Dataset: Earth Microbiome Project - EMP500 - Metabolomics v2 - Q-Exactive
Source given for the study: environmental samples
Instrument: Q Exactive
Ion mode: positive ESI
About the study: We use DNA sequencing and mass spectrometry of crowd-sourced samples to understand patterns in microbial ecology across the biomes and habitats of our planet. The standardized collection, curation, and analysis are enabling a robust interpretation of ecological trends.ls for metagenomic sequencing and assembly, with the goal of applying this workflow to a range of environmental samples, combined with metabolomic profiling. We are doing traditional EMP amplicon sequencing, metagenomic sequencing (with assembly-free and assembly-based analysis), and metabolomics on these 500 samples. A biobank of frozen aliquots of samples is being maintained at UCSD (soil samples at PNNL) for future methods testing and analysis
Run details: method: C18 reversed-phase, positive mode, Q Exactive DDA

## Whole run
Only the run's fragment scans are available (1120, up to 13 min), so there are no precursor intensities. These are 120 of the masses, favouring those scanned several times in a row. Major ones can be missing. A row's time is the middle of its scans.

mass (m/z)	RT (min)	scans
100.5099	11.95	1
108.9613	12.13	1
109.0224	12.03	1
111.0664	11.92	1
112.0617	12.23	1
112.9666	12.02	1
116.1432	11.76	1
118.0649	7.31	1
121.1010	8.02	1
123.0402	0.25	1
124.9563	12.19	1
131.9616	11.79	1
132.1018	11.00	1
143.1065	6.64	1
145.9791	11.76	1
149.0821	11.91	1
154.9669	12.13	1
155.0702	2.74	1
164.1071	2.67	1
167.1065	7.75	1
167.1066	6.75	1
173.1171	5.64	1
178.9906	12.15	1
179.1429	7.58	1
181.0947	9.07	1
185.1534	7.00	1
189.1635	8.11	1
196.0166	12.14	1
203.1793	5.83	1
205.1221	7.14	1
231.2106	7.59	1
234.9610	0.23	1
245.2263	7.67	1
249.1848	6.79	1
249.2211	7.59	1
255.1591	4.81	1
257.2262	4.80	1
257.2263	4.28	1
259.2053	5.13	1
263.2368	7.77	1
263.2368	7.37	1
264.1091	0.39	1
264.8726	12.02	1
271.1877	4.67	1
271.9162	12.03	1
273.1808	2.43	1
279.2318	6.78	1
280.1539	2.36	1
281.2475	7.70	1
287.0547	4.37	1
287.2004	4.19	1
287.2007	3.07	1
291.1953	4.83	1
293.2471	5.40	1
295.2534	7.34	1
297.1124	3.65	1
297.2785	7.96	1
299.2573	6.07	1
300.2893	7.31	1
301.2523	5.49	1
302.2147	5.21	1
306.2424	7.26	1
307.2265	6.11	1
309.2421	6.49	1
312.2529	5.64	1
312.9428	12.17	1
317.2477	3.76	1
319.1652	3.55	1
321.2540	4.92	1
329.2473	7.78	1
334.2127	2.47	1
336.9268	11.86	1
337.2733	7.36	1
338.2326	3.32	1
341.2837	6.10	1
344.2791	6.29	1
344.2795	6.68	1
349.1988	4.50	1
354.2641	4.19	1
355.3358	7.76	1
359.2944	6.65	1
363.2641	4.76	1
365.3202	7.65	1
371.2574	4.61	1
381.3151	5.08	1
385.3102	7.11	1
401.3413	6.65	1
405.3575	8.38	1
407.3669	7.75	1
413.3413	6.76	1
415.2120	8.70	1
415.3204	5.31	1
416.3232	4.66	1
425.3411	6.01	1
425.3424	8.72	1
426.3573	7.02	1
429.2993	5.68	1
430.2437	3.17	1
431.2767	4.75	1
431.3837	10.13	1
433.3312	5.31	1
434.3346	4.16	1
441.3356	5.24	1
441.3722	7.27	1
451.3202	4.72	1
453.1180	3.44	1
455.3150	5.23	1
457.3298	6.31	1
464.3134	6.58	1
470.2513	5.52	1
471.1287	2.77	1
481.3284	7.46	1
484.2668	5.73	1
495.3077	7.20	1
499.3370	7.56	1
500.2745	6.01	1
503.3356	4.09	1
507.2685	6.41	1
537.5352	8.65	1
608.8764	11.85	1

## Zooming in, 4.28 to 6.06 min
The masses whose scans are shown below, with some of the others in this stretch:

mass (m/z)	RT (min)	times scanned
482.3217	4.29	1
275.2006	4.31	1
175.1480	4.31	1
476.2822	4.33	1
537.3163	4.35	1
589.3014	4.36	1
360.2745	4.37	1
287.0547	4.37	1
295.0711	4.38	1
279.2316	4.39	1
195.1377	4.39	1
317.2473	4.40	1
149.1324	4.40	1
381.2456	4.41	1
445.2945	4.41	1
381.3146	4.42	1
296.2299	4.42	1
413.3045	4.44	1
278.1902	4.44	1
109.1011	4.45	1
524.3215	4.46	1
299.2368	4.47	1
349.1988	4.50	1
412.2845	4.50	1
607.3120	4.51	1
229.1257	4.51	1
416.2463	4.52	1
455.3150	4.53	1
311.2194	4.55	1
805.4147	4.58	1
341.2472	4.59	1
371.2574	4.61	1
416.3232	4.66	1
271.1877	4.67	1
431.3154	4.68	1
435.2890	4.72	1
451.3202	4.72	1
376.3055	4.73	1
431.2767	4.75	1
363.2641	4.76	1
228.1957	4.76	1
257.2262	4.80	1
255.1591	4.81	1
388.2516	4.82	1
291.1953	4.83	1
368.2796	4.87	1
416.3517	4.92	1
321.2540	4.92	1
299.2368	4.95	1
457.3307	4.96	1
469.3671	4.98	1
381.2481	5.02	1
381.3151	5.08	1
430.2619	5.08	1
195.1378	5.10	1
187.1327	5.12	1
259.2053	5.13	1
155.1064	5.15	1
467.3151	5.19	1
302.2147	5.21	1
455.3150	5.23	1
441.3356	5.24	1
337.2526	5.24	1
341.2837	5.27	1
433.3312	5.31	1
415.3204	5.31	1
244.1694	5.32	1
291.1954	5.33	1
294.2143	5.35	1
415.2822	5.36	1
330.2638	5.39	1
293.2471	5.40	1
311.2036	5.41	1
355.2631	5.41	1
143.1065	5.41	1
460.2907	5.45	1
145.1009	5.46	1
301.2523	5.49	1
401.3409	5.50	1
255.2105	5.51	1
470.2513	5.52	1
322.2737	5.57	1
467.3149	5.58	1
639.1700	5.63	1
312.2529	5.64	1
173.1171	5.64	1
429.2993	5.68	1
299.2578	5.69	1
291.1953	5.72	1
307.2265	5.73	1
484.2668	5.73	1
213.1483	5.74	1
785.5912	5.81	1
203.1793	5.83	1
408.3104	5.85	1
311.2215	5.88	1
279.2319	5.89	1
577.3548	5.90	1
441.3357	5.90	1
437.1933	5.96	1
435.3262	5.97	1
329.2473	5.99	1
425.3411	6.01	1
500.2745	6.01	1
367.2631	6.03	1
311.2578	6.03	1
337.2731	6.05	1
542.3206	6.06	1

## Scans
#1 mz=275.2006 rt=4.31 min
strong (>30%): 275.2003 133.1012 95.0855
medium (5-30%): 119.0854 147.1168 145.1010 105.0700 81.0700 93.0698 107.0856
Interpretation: The ion is C18H27O2+. (p = 1.00). Likely class: Fatty Acyls.
Annotated peaks: 275.2003: precursor | 147.1168: C11H15+ (loss of C7H12O2) | 145.1010: C11H13+ (loss of C7H14O2) | 133.1012: C10H13+ (loss of C8H14O2) | 119.0854: C9H11+ (loss of C9H16O2) | 107.0856: C8H11+ (loss of C10H16O2) | 105.0700: C8H9+ (loss of C10H18O2) | 95.0855: C7H11+ (loss of C11H16O2) | 93.0698: C7H9+ (loss of C11H18O2) | 81.0700: C6H9+ (loss of C12H18O2)

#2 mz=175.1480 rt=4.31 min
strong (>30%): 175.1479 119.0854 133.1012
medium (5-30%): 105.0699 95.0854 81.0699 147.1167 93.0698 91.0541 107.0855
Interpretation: The ion is C13H19+. (p = 1.00).
Annotated peaks: 175.1479: precursor | 147.1167: C11H15+ (loss of C2H4) | 133.1012: C10H13+ (loss of C3H6) | 119.0854: C9H11+ (loss of C4H8) | 107.0855: C8H11+ (loss of C5H8) | 105.0699: C8H9+ (loss of C5H10) | 95.0854: C7H11+ (loss of C6H8) | 93.0698: C7H9+ (loss of C6H10) | 91.0541: C7H7+ (loss of C6H12) | 81.0699: C6H9+ (loss of C7H10)
Structure candidates for C13H20O [M+H-H2O]+, most likely first: 2,5,5-trimethyl-1,3,6,7-tetrahydronaphthalen-2-ol, CC1(O)CC=C2C(=CCCC2(C)C)C1: 12% | CC1=CC2=CC(O)CC(C)(C)C2CC1 (in silico): 3% | none of these: 85%

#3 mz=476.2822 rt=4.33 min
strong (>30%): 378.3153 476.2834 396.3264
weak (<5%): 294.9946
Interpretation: The ion is C27H42NO4S+. (p = 0.92). Likely class: Steroids and steroid derivatives.
Annotated peaks: 476.2834: precursor | 396.3264: C27H42NO+ (loss of SO3) | 378.3153: C27H40N+ (loss of H2O4S)

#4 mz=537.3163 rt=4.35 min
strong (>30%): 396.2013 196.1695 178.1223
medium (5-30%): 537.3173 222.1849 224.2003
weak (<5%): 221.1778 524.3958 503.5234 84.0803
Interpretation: Candidate ion formulas, none certain: C28H45N2O8+, score 0.59. Under C28H45N2O8+: assigned ions: 396.2013 C20H30NO7+, 224.2003 C14H26NO+, 222.1849 C14H24NO+, 196.1695 C12H22NO+, 178.1223 C11H16NO+, 84.0803 C5H10N+.

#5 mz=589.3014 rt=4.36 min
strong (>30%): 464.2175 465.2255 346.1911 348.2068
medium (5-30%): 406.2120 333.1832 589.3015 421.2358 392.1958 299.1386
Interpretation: Ion C33H41N4O6+, likely [M+H]+ of C33H40N4O6; structure open. (p = 0.84). Likely class: Tetrapyrroles and derivatives.
Annotated peaks: 589.3015: precursor | 464.2175: C26H30N3O5+ (loss of C7H11NO) | 406.2120: C24H28N3O3+ (loss of C9H13NO3) | 392.1958: C23H26N3O3+ (loss of C10H15NO3) | 348.2068: C22H26N3O+ | 346.1911: C22H24N3O+ | 333.1832: C21H23N3O+• | 299.1386: C17H19N2O3+
Structure candidates for C33H40N4O6 [M+H]+, most likely first: CC=C1C(=CC2=NC(=Cc3[nH]c(CC4NC(=O)C(CC)=C4C)c(C)c3CCC(=O)O)C(CCC(=O)O)=C2C)NC(=O)C1C (in silico): 10% | none of these: 90%

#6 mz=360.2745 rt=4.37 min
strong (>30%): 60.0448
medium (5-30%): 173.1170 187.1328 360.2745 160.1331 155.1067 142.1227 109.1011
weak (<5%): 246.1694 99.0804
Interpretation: Ion C19H38NO5+, likely [M+H]+ of C19H37NO5; structure open. (p = 0.86).
Annotated peaks: 360.2745: precursor | 187.1328: C10H19O3+ (loss of C9H19NO2) | 173.1170: C9H17O3+ (loss of C10H21NO2) | 160.1331: C8H18NO2+ | 155.1067: C9H15O2+ | 142.1227: C8H16NO+ | 109.1011: C8H13+ | 60.0448: C2H6NO+

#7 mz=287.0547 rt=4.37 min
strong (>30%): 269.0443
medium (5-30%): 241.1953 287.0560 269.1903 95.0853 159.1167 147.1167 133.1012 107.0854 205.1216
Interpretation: Best ion formula, uncertain: C15H11O6+. (p = 0.75).
Annotated peaks: 287.0560: precursor | 269.0443: C15H9O5+ (loss of H2O)

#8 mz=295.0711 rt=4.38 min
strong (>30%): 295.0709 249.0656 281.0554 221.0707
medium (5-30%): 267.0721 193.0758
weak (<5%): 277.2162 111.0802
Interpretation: The ion is C16H11N2O4+. (p = 0.99).
Annotated peaks: 295.0709: precursor | 281.0554: C15H9N2O4+ (loss of CH2) | 249.0656: C15H9N2O2+ (loss of CH2O2) | 221.0707: C14H9N2O+ (loss of C2H2O3) | 193.0758: C13H9N2+ (loss of C3H2O4)

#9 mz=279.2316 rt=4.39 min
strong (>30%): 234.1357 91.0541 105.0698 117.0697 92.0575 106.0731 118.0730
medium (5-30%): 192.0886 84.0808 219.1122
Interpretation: By mass alone: 105.0698 C8H9+, 91.0541 C7H7+. Possible markers: 91.0541 (benzyl or tropylium).

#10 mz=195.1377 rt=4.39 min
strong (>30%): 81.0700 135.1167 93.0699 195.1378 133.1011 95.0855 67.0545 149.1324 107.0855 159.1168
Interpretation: The ion is C12H19O2+. (p = 1.00).
Annotated peaks: 195.1378: precursor | 159.1168: C12H15+ (loss of 2 H2O) | 149.1324: C11H17+ (loss of CH2O2) | 133.1011: C10H13+ (loss of C2H6O2) | 107.0855: C8H11+ (loss of C4H8O2) | 95.0855: C7H11+ (loss of C5H8O2) | 93.0699: C7H9+ (loss of C5H10O2) | 81.0700: C6H9+ (loss of C6H10O2) | 67.0545: C5H7+ (loss of C7H12O2)

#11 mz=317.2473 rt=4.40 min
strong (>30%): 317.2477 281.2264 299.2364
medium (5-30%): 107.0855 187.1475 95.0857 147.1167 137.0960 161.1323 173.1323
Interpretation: The ion is C21H33O2+. (p = 1.00). Likely class: Steroids and steroid derivatives.
Annotated peaks: 317.2477: precursor | 299.2364: C21H31O+ (loss of H2O) | 281.2264: C21H29+ (loss of 2 H2O) | 187.1475: C14H19+ (loss of C7H14O2) | 173.1323: C13H17+ (loss of C8H16O2) | 161.1323: C12H17+ (loss of C9H16O2) | 147.1167: C11H15+ (loss of C10H18O2) | 137.0960: C9H13O+ (loss of C12H20O) | 107.0855: C8H11+ | 95.0857: C7H11+

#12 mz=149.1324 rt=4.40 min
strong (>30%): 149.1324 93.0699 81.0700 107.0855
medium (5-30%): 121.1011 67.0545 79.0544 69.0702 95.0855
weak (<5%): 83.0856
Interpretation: The ion is C11H17+. (p = 1.00).
Annotated peaks: 149.1324: precursor | 107.0855: C8H11+ (loss of C3H6) | 95.0855: C7H11+ (loss of C4H6) | 93.0699: C7H9+ (loss of C4H8) | 83.0856: C6H11+ (loss of C5H6) | 81.0700: C6H9+ (loss of C5H8) | 79.0544: C6H7+ (loss of C5H10) | 69.0702: C5H9+ (loss of C6H8) | 67.0545: C5H7+ (loss of C6H10)

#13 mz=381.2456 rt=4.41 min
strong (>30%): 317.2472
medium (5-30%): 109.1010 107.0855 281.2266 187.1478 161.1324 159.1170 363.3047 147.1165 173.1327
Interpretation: Best ion formula, uncertain: C22H37O3S+. (p = 0.54).
Annotated peaks: 317.2472: C21H33O2+ (loss of CH4OS) | 281.2266: C21H29+ | 187.1478: C14H19+ (loss of C8H18O3S) | 173.1327: C13H17+ | 161.1324: C12H17+ | 159.1170: C12H15+ | 147.1165: C11H15+ | 109.1010: C8H13+ | 107.0855: C8H11+

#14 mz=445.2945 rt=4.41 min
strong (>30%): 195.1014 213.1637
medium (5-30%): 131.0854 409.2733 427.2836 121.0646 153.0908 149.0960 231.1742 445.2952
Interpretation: The ion is C27H41O5+. (p = 0.99).
Annotated peaks: 445.2952: precursor | 427.2836: C27H39O4+ (loss of H2O) | 409.2733: C27H37O3+ (loss of 2 H2O) | 231.1742: C16H23O+ | 213.1637: C16H21+ | 195.1014: C11H15O3+ | 153.0908: C9H13O2+ | 149.0960: C10H13O+ | 131.0854: C10H11+ | 121.0646: C8H9O+

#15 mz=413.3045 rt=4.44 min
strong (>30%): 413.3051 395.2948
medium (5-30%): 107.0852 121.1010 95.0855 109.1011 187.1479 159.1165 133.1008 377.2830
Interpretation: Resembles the [M+H-H2O]+ spectrum of 9-acetyl-17-hydroxy-10,14-dimethyl-20-oxahexacyclo[11.9.0.0<2,10>.0<4,9>.0<14, 19>.0<19,21>]docosane (CC(=O)C12CCCCC1CC1C3CC4OC45CC(O)CCC5(C)C3CCC12C, m/z 369.2788); the precursor differs by +C2H4O. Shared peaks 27, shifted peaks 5. That gives C27H41O3+. The formula is firmer than the structure.
Annotated peaks: 413.3051: precursor | 395.2948: C27H39O2+ (loss of H2O) | 377.2830: C27H37O+ (loss of 2 H2O) | 187.1479: C14H19+ | 159.1165: C12H15+ | 133.1008: C10H13+ | 109.1011: C8H13+ | 107.0852: C8H11+ | 95.0855: C7H11+

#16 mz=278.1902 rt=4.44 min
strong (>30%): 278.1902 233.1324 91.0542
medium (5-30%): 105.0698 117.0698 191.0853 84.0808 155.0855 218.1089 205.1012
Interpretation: [M+H]+, C20H23N, c12ccccc1CCc1ccccc1C2=CCCN(C)C, Amitriptyline [level 2]. (Dibenzocycloheptenes).
Annotated peaks: 278.1902: precursor | 233.1324: C18H17+ (loss of C2H7N) | 218.1089: C17H14+• | 205.1012: C16H13+ (*C=C1c2ccccc2CCc2ccccc21) | 191.0853: C15H11+ (loss of C5H13N) | 155.0855: C12H11+ (loss of C8H13N) | 117.0698: C9H9+ (loss of C11H15N) | 105.0698: C8H9+ (loss of C12H15N) | 91.0542: C7H7+ benzyl/tropylium | 84.0808: C5H10N+ (loss of C15H14)

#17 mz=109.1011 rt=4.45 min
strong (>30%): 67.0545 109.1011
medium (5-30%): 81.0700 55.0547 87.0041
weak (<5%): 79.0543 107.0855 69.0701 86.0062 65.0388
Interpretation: The ion is C8H13+. (p = 1.00).
Annotated peaks: 109.1011: precursor | 81.0700: C6H9+ (loss of C2H4) | 79.0543: C6H7+ (loss of C2H6) | 67.0545: C5H7+ (loss of C3H6) | 55.0547: C4H7+ (loss of C4H6)

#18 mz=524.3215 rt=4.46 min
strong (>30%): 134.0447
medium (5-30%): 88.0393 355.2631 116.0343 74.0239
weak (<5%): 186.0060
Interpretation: The ion is C28H46NO8+. (p = 1.00). Likely class: Steroids and steroid derivatives.
Annotated peaks: 355.2631: C24H35O2+ (loss of C4H11NO6) | 134.0447: C4H8NO4+ | 116.0343: C4H6NO3+ | 88.0393: C3H6NO2+ | 74.0239: C2H4NO2+

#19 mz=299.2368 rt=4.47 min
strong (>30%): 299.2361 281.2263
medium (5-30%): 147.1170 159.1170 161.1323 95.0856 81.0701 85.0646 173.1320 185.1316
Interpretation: [M+H-H2O]+ of pregnenolone (C21H32O2); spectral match. CC(=O)C1CCC2C3CC=C4CC(O)CCC4(C)C3CCC12C. Compound class: Steroids and steroid derivatives.
Annotated peaks: 299.2361: precursor | 281.2263: C21H29+ (loss of H2O) | 185.1316: C14H17+ (loss of C7H14O) | 173.1320: C13H17+ (loss of C8H14O) | 161.1323: C12H17+ (loss of C9H14O) | 159.1170: C12H15+ (loss of C9H16O) | 147.1170: C11H15+ (loss of C10H16O) | 95.0856: C7H11+ | 85.0646: C5H9O+ | 81.0701: C6H9+

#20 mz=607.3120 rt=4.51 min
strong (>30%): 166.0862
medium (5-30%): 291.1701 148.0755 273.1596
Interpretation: The ion is C33H43N4O7+. (p = 0.97). Likely class: Tetrapyrroles and derivatives.
Annotated peaks: 291.1701: C16H23N2O3+ | 273.1596: C16H21N2O2+ | 166.0862: C9H12NO2+ | 148.0755: C9H10NO+

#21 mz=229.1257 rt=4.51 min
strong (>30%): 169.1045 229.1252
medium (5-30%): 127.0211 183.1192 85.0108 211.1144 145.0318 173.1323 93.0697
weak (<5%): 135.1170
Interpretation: The ion is C12H21O2S+. (p = 1.00).
Annotated peaks: 229.1252: precursor | 211.1144: C12H19OS+ (loss of H2O) | 183.1192: C11H19S+ (loss of CH2O2) | 169.1045: C10H17S+ (loss of C2H4O2) | 145.0318: C6H9O2S+ (loss of C6H12) | 127.0211: C6H7OS+ (loss of C6H14O) | 93.0697: C7H9+ (loss of C5H12O2S) | 85.0108: C4H5S+ (loss of C8H16O2)

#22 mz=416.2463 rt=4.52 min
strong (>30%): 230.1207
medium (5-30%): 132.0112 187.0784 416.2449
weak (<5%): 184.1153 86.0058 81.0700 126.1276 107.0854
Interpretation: Formula only (level 4): C21H37NO5S, [M+H]+.
Annotated peaks: 416.2449: precursor | 230.1207: C11H20NO2S+ (loss of C10H18O3) | 187.0784: C9H15O2S+ | 184.1153: C10H18NS+ | 132.0112: C4H6NO2S+

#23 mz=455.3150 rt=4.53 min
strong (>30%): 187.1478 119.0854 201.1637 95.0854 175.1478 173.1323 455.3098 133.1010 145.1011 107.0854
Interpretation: Level 3: related to the [M+H]+ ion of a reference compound, C=C(C)C1CCC2(C(=O)O)CCC3(C)C(CCC4C5(C)CCC(=O)C(C)(C)C5C(O)CC43C)C12, with -CH4 (-16.0313 Da). 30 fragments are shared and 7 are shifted. That gives C29H42O4 ([M+H]+). Treat the relationship as a lead only.
Annotated peaks: 455.3098: precursor | 201.1637: C15H21+ | 187.1478: C14H19+ | 175.1478: C13H19+ | 173.1323: C13H17+ | 145.1011: C11H13+ | 133.1010: C10H13+ | 119.0854: C9H11+ | 107.0854: C8H11+ | 95.0854: C7H11+

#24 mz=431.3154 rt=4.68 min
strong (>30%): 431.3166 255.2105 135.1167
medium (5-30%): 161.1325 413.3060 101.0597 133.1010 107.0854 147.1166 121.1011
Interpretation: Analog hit: Tigogenin | CC1CCC2(OC1)OC1CC3C4CCC5CC(O)CCC5(C)C4CCC3(C)C1C2C | [M+H-H2O]+ | delta +31.9898 | +O2. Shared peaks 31, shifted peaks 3. Ion formula C27H43O4+. Likely change: two more oxygens. The formula is firmer than the structure.
Annotated peaks: 431.3166: precursor | 413.3060: C27H41O3+ (loss of H2O) | 255.2105: C19H27+ (loss of C8H16O4) | 161.1325: C12H17+ | 147.1166: C11H15+ | 133.1010: C10H13+ | 107.0854: C8H11+ | 101.0597: C5H9O2+

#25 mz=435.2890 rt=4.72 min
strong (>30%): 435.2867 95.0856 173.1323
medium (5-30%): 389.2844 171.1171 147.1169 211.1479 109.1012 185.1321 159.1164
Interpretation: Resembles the [M+H-2H2O]+ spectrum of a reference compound (CC(C)=CC1CC(C2CCC3(C)C4=CCC5C(C)(C)C(O)CCC5(C)C4CC(C=O)=C23)C(O)O1, m/z 433.3101); the precursor differs by +O -CH2. (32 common, 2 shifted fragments) That gives C29H39O3+. The scaffold is a hypothesis.
Annotated peaks: 435.2867: precursor | 389.2844: C28H37O+ (loss of CH2O2) | 211.1479: C16H19+ | 185.1321: C14H17+ | 173.1323: C13H17+ | 171.1171: C13H15+ | 159.1164: C12H15+ | 147.1169: C11H15+ | 109.1012: C8H13+ | 95.0856: C7H11+

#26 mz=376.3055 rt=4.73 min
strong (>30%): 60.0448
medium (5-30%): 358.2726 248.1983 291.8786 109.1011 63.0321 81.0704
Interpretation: Best ion formula, uncertain: C20H42NO5+. (p = 0.86).
Annotated peaks: 109.1011: C8H13+ | 81.0704: C6H9+ | 60.0448: C2H6NO+
Structure candidates for C20H41NO5 [M+H]+, most likely first: N-acetyl-3,5,11,18-tetrahydroxyoctadecyl-2-amine, CC(=O)NC(C)C(O)CC(O)CCCCCC(O)CCCCCCCO: 9% | (2-amino-3,4-dihydroxyoctadecyl) 2-hydroxyacetate, CCCCCCCCCCCCCCC(O)C(O)C(N)COC(=O)CO: 4% | N-(2,4,10,17-tetrahydroxyoctadecan-2-yl)acetamide, CC(=O)NC(C)(O)CC(O)CCCCCC(O)CCCCCCC(C)O: 4% | none of these: 83%

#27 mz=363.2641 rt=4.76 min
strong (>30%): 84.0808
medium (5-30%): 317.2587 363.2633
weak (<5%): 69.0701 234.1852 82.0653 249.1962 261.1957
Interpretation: The ion is C21H35N2O3+. (p = 1.00).
Annotated peaks: 363.2633: precursor | 317.2587: C20H33N2O+ (loss of CH2O2) | 84.0808: C5H10N+

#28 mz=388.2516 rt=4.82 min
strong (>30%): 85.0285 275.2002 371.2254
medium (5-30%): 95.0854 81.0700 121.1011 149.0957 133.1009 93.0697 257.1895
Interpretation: The ion is C20H38NO4S+. Another ion of the same compound would help confirm this. (p = 0.93).
Annotated peaks: 371.2254: C20H35O4S+ (loss of NH3) | 275.2002: C18H27O2+ | 257.1895: C18H25O+ | 149.0957: C10H13O+ | 133.1009: C10H13+ | 95.0854: C7H11+ | 93.0697: C7H9+ | 85.0285: C4H5O2+ | 81.0700: C6H9+

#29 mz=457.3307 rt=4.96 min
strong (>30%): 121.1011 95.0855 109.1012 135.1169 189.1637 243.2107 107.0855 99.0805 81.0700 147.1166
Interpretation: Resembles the [M+H]+ spectrum of 3-Hydroxy-11-ursen-28,13-olide (CC1CCC23CCC4(C)C5(C)CCC6C(C)(C)C(O)CCC6(C)C5C=CC4(OC2=O)C3C1C, m/z 455.3520); the precursor differs by +O -CH2. 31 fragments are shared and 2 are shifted. Likely C29H44O4, observed as [M+H]+. Treat the relationship as a lead only.
Annotated peaks: 243.2107: C18H27+ | 189.1637: C14H21+ | 147.1166: C11H15+ | 109.1012: C8H13+ | 107.0855: C8H11+ | 95.0855: C7H11+ | 81.0700: C6H9+

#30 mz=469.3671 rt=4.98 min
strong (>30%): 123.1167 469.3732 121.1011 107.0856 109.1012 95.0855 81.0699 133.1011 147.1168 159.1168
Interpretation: C31H48O3, [M+H]+: methyl betulonate or an isomer (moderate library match). C=C(C)C1CCC2(C(=O)OC)CCC3(C)C(CCC4C5(C)CCC(=O)C(C)(C)C5CCC43C)C12 The isomer Dehydroeburicoic acid (C=C(CCC(C(=O)O)C1CCC2(C)C3=CCC4C(C)(CCC(O)C4(C)C)C3=CCC12C)C(C)C) fits about as well. Class: Lipids and lipid-like molecules / Prenol lipids.
Annotated peaks: 159.1168: C12H15+ | 147.1168: C11H15+ | 133.1011: C10H13+ | 123.1167: C9H15+ | 109.1012: C8H13+ | 107.0856: C8H11+ | 95.0855: C7H11+ | 81.0699: C6H9+

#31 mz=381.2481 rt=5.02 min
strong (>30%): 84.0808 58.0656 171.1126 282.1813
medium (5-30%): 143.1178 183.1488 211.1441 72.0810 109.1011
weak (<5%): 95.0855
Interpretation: By mass alone: 171.1126 C8H15N2O2+, 143.1178 C7H15N2O+, 109.1011 C8H13+, 84.0808 C5H10N+, 72.0810 C4H10N+, 58.0656 C3H8N+. Possible markers: 84.0808 (lysine or pipecolate immonium).

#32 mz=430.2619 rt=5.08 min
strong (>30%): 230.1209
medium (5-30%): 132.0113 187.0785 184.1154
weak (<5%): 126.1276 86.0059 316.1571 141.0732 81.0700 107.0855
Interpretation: Precursor ion composition C22H40NO5S+; no structure assigned.
Annotated peaks: 230.1209: C11H20NO2S+ | 187.0785: C9H15O2S+ | 184.1154: C10H18NS+ | 132.0113: C4H6NO2S+

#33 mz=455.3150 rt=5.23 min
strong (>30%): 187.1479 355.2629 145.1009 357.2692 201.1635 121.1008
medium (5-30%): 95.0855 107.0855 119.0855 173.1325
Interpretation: Level 3: related to the [M+H-H2O]+ ion of 3-O-acetyl-11-hydroxy-beta-boswellic acid, CC(=O)OC1CCC2(C)C(CCC3(C)C2C(O)C=C2C4C(C)C(C)CCC4(C)CCC23C)C1(C)C(=O)O, with -C3H6 (-42.0470 Da). 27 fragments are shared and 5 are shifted. Ion formula C29H43O4+. Treat the relationship as a lead only.
Annotated peaks: 201.1635: C15H21+ | 187.1479: C14H19+ | 173.1325: C13H17+ | 145.1009: C11H13+ | 119.0855: C9H11+ | 107.0855: C8H11+ | 95.0855: C7H11+

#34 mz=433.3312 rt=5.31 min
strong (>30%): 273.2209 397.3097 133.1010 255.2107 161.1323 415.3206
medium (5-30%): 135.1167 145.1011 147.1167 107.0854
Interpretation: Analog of Tigogenin (CC1CCC2(OC1)OC1CC3C4CCC5CC(O)CCC5(C)C4CCC3(C)C1C2C); mass difference +15.9949, +O. (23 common, 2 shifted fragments) That gives C27H44O4 ([M+H]+). The formula is firmer than the structure.
Annotated peaks: 273.2209: C19H29O+ (loss of C8H16O3) | 255.2107: C19H27+ (loss of C8H18O4) | 161.1323: C12H17+ | 147.1167: C11H15+ | 145.1011: C11H13+ | 133.1010: C10H13+ | 107.0854: C8H11+

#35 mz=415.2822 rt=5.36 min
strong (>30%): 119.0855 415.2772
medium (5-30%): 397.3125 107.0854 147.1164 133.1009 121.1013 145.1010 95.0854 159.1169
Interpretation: Ion C24H40NaO4+, likely [M+Na]+ of C24H40O4; structure open. (p = 0.96). Likely class: Steroids and steroid derivatives.
Annotated peaks: 415.2772: precursor | 159.1169: C12H15+ | 147.1164: C11H15+ | 145.1010: C11H13+ | 133.1009: C10H13+ | 119.0855: C9H11+ | 107.0854: C8H11+ | 95.0854: C7H11+

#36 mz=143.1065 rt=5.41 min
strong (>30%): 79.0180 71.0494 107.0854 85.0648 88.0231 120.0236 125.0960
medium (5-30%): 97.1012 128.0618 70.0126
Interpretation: Ion C8H15O2+, likely [M+H]+ of C8H14O2; structure open. (p = 0.84).
Annotated peaks: 125.0960: C8H13O+ (loss of H2O) | 107.0854: C8H11+ (loss of 2 H2O) | 97.1012: C7H13+ (loss of CH2O2) | 85.0648: C5H9O+ (loss of C3H6O) | 71.0494: C4H7O+ (loss of C4H8O)

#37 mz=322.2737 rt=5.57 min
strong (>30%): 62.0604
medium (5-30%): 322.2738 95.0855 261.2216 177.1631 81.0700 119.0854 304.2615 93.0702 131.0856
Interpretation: NAE 18:3, C20H35NO2, [M+H]+; N-acylethanolamine by its class-specific fragments.
Annotated peaks: 322.2738: precursor | 261.2216: C18H29O+ (loss of C2H7NO) | 177.1631: C13H21+ (loss of C7H15NO2) | 131.0856: C10H11+ | 119.0854: C9H11+ | 95.0855: C7H11+ | 93.0702: C7H9+ | 81.0700: C6H9+ | 62.0604: C2H8NO+

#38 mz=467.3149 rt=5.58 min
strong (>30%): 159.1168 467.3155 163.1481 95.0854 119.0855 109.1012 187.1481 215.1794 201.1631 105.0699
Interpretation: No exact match. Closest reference: 3-O-acetyl-11-hydroxy-beta-boswellic acid, CC(=O)OC1CCC2(C)C(CCC3(C)C2C(O)C=C2C4C(C)C(C)CCC4(C)CCC23C)C1(C)C(=O)O ([M+H-H2O]+ 497.3625), shifted by -30.0470 (-C2H6). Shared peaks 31, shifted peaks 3. Ion formula C30H43O4+. Treat the relationship as a lead only.
Annotated peaks: 467.3155: precursor | 215.1794: C16H23+ | 201.1631: C15H21+ | 187.1481: C14H19+ | 163.1481: C12H19+ | 159.1168: C12H15+ | 119.0855: C9H11+ | 109.1012: C8H13+ | 105.0699: C8H9+ | 95.0854: C7H11+

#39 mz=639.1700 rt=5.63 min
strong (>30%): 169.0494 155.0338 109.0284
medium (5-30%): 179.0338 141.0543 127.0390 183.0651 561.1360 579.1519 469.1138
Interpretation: Ion C32H31O14+, likely [M+H]+ of C32H30O14; structure open. (p = 0.98). Likely class: Benzopyrans.
Annotated peaks: 469.1138: C24H21O10+ (loss of C8H10O4) | 183.0651: C9H11O4+ | 179.0338: C9H7O4+ | 169.0494: C8H9O4+ | 155.0338: C7H7O4+ | 141.0543: C7H9O3+ | 127.0390: C6H7O3+ | 109.0284: C6H5O2+
Structure candidates for C32H30O14 [M+H]+, most likely first: COC(=O)C12Oc3cc(C)c(-c4c(C)cc5c(c4O)C(=O)C4C(O)=CCC(O)C4(C(=O)OC)O5)c(O)c3C(O)=C1C(=O)CCC2O: 7% | Rugulotrosin B, COC(=O)C12Oc3cc(C)c(-c4c(C)cc(O)c5c4OC4(C(=O)OC)C(=C(O)CCC4O)C5=O)c(O)c3C(=O)C1=C(O)CCC2O: 6% | none of these: 87%

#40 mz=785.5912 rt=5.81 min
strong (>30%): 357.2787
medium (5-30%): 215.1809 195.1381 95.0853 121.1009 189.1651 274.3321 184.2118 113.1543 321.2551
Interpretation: The ion is C48H81O8+. (p = 0.99).
Annotated peaks: 357.2787: C24H37O2+ | 195.1381: C12H19O2+ | 95.0853: C7H11+

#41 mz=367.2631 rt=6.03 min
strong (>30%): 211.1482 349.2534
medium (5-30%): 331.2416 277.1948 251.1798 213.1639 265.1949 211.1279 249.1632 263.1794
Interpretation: The ion is C25H35O2+. (p = 0.96).
Annotated peaks: 331.2416: C25H31+ (loss of 2 H2O) | 277.1948: C21H25+ (loss of C4H10O2) | 265.1949: C20H25+ (loss of C5H10O2) | 263.1794: C20H23+ (loss of C5H12O2) | 251.1798: C19H23+ (loss of C6H12O2) | 249.1632: C19H21+ (loss of C6H14O2) | 213.1639: C16H21+ (loss of C9H14O2) | 211.1482: C16H19+ (loss of C9H16O2)

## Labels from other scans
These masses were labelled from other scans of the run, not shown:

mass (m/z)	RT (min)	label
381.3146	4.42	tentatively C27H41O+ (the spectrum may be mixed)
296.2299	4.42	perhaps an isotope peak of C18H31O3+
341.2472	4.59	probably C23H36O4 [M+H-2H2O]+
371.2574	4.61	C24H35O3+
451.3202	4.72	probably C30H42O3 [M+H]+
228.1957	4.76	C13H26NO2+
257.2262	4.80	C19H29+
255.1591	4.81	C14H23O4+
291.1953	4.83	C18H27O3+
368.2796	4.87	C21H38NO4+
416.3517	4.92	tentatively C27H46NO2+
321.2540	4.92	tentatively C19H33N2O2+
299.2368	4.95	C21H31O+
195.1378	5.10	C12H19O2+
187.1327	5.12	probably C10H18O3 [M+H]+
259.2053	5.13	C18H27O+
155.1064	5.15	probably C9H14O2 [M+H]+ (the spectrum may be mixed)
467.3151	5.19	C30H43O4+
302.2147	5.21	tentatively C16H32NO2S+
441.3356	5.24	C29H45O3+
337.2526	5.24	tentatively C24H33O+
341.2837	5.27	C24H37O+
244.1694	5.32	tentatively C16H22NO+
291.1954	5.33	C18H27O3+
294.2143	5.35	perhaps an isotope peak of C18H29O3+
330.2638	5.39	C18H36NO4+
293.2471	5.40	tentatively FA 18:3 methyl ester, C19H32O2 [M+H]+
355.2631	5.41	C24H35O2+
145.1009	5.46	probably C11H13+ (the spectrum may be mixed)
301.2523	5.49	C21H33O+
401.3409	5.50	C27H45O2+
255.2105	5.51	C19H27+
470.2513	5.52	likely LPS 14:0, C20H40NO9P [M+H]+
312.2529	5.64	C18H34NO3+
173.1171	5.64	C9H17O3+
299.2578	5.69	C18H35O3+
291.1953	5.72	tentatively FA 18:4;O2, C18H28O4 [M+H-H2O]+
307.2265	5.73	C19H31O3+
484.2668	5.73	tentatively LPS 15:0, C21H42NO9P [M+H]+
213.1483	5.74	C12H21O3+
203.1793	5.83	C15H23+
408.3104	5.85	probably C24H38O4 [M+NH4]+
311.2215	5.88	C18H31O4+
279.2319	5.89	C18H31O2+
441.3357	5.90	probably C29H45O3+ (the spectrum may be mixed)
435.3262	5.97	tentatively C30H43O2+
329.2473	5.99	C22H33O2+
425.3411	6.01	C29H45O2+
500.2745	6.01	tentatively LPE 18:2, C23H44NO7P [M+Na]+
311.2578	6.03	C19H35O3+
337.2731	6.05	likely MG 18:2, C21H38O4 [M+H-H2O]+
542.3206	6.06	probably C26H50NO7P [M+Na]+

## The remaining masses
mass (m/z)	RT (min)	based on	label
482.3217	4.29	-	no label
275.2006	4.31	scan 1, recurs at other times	C18H27O2+ (perhaps background, or a peak's tail)
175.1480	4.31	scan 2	C13H19+
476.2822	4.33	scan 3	C27H42NO4S+
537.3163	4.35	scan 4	no label
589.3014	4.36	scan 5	probably C33H40N4O6 [M+H]+
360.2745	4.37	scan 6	probably C19H37NO5 [M+H]+
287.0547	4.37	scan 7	tentatively C15H11O6+
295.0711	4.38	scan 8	C16H11N2O4+
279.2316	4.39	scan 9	no label
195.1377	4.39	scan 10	C12H19O2+
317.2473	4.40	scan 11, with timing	probably [M+H]+ of the molecule that gives 299.2368 (putatively pregnenolone)
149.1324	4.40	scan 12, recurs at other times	C11H17+ (perhaps background, or a peak's tail)
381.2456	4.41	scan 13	tentatively C22H37O3S+
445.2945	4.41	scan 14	C27H41O5+
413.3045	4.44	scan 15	C27H41O3+
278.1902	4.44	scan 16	putatively Amitriptyline, C20H23N [M+H]+
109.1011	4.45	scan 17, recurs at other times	C8H13+ (perhaps background, or a peak's tail)
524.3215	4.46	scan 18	C28H46NO8+
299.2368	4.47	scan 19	putatively pregnenolone, C21H32O2 [M+H-H2O]+
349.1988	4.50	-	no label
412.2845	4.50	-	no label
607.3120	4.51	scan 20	C33H43N4O7+
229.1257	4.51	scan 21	C12H21O2S+
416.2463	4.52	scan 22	probably C21H37NO5S [M+H]+
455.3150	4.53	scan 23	probably C29H42O4 [M+H]+
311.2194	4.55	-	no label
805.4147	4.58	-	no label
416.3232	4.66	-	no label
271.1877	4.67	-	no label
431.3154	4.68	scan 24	C27H43O4+
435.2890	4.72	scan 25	C29H39O3+
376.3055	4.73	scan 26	tentatively C20H42NO5+
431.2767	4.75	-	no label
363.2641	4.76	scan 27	C21H35N2O3+
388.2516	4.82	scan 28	probably C20H38NO4S+
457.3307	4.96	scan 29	probably C29H44O4 [M+H]+
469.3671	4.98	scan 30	tentatively methyl betulonate or an isomer, C31H48O3 [M+H]+
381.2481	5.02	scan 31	no label
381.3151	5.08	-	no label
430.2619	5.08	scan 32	C22H40NO5S+
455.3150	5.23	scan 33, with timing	C29H43O4+, though it may just be [M+Na]+ of the molecule that gives 433.3312 (C27H44O4)
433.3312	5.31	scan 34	probably C27H44O4 [M+H]+
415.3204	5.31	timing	probably [M+H-H2O]+ of the molecule that gives 433.3312 (C27H44O4)
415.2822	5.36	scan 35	probably C24H40O4 [M+Na]+
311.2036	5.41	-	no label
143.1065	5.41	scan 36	probably C8H14O2 [M+H]+
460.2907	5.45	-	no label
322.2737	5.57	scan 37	NAE 18:3, C20H35NO2 [M+H]+
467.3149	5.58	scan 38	C30H43O4+
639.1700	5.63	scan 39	probably C32H30O14 [M+H]+
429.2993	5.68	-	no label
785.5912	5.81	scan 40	C48H81O8+
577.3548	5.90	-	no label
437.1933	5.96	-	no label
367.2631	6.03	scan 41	C25H35O2+

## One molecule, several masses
- At 4.47 min, 2 masses probably come from one molecule, putatively pregnenolone (C21H32O2): 299.2368 [M+H-H2O]+ and 317.2473 [M+H]+.
- At 5.31 min, 2 masses probably come from one molecule, C27H44O4: 433.3312 [M+H]+ and 415.3204 [M+H-H2O]+.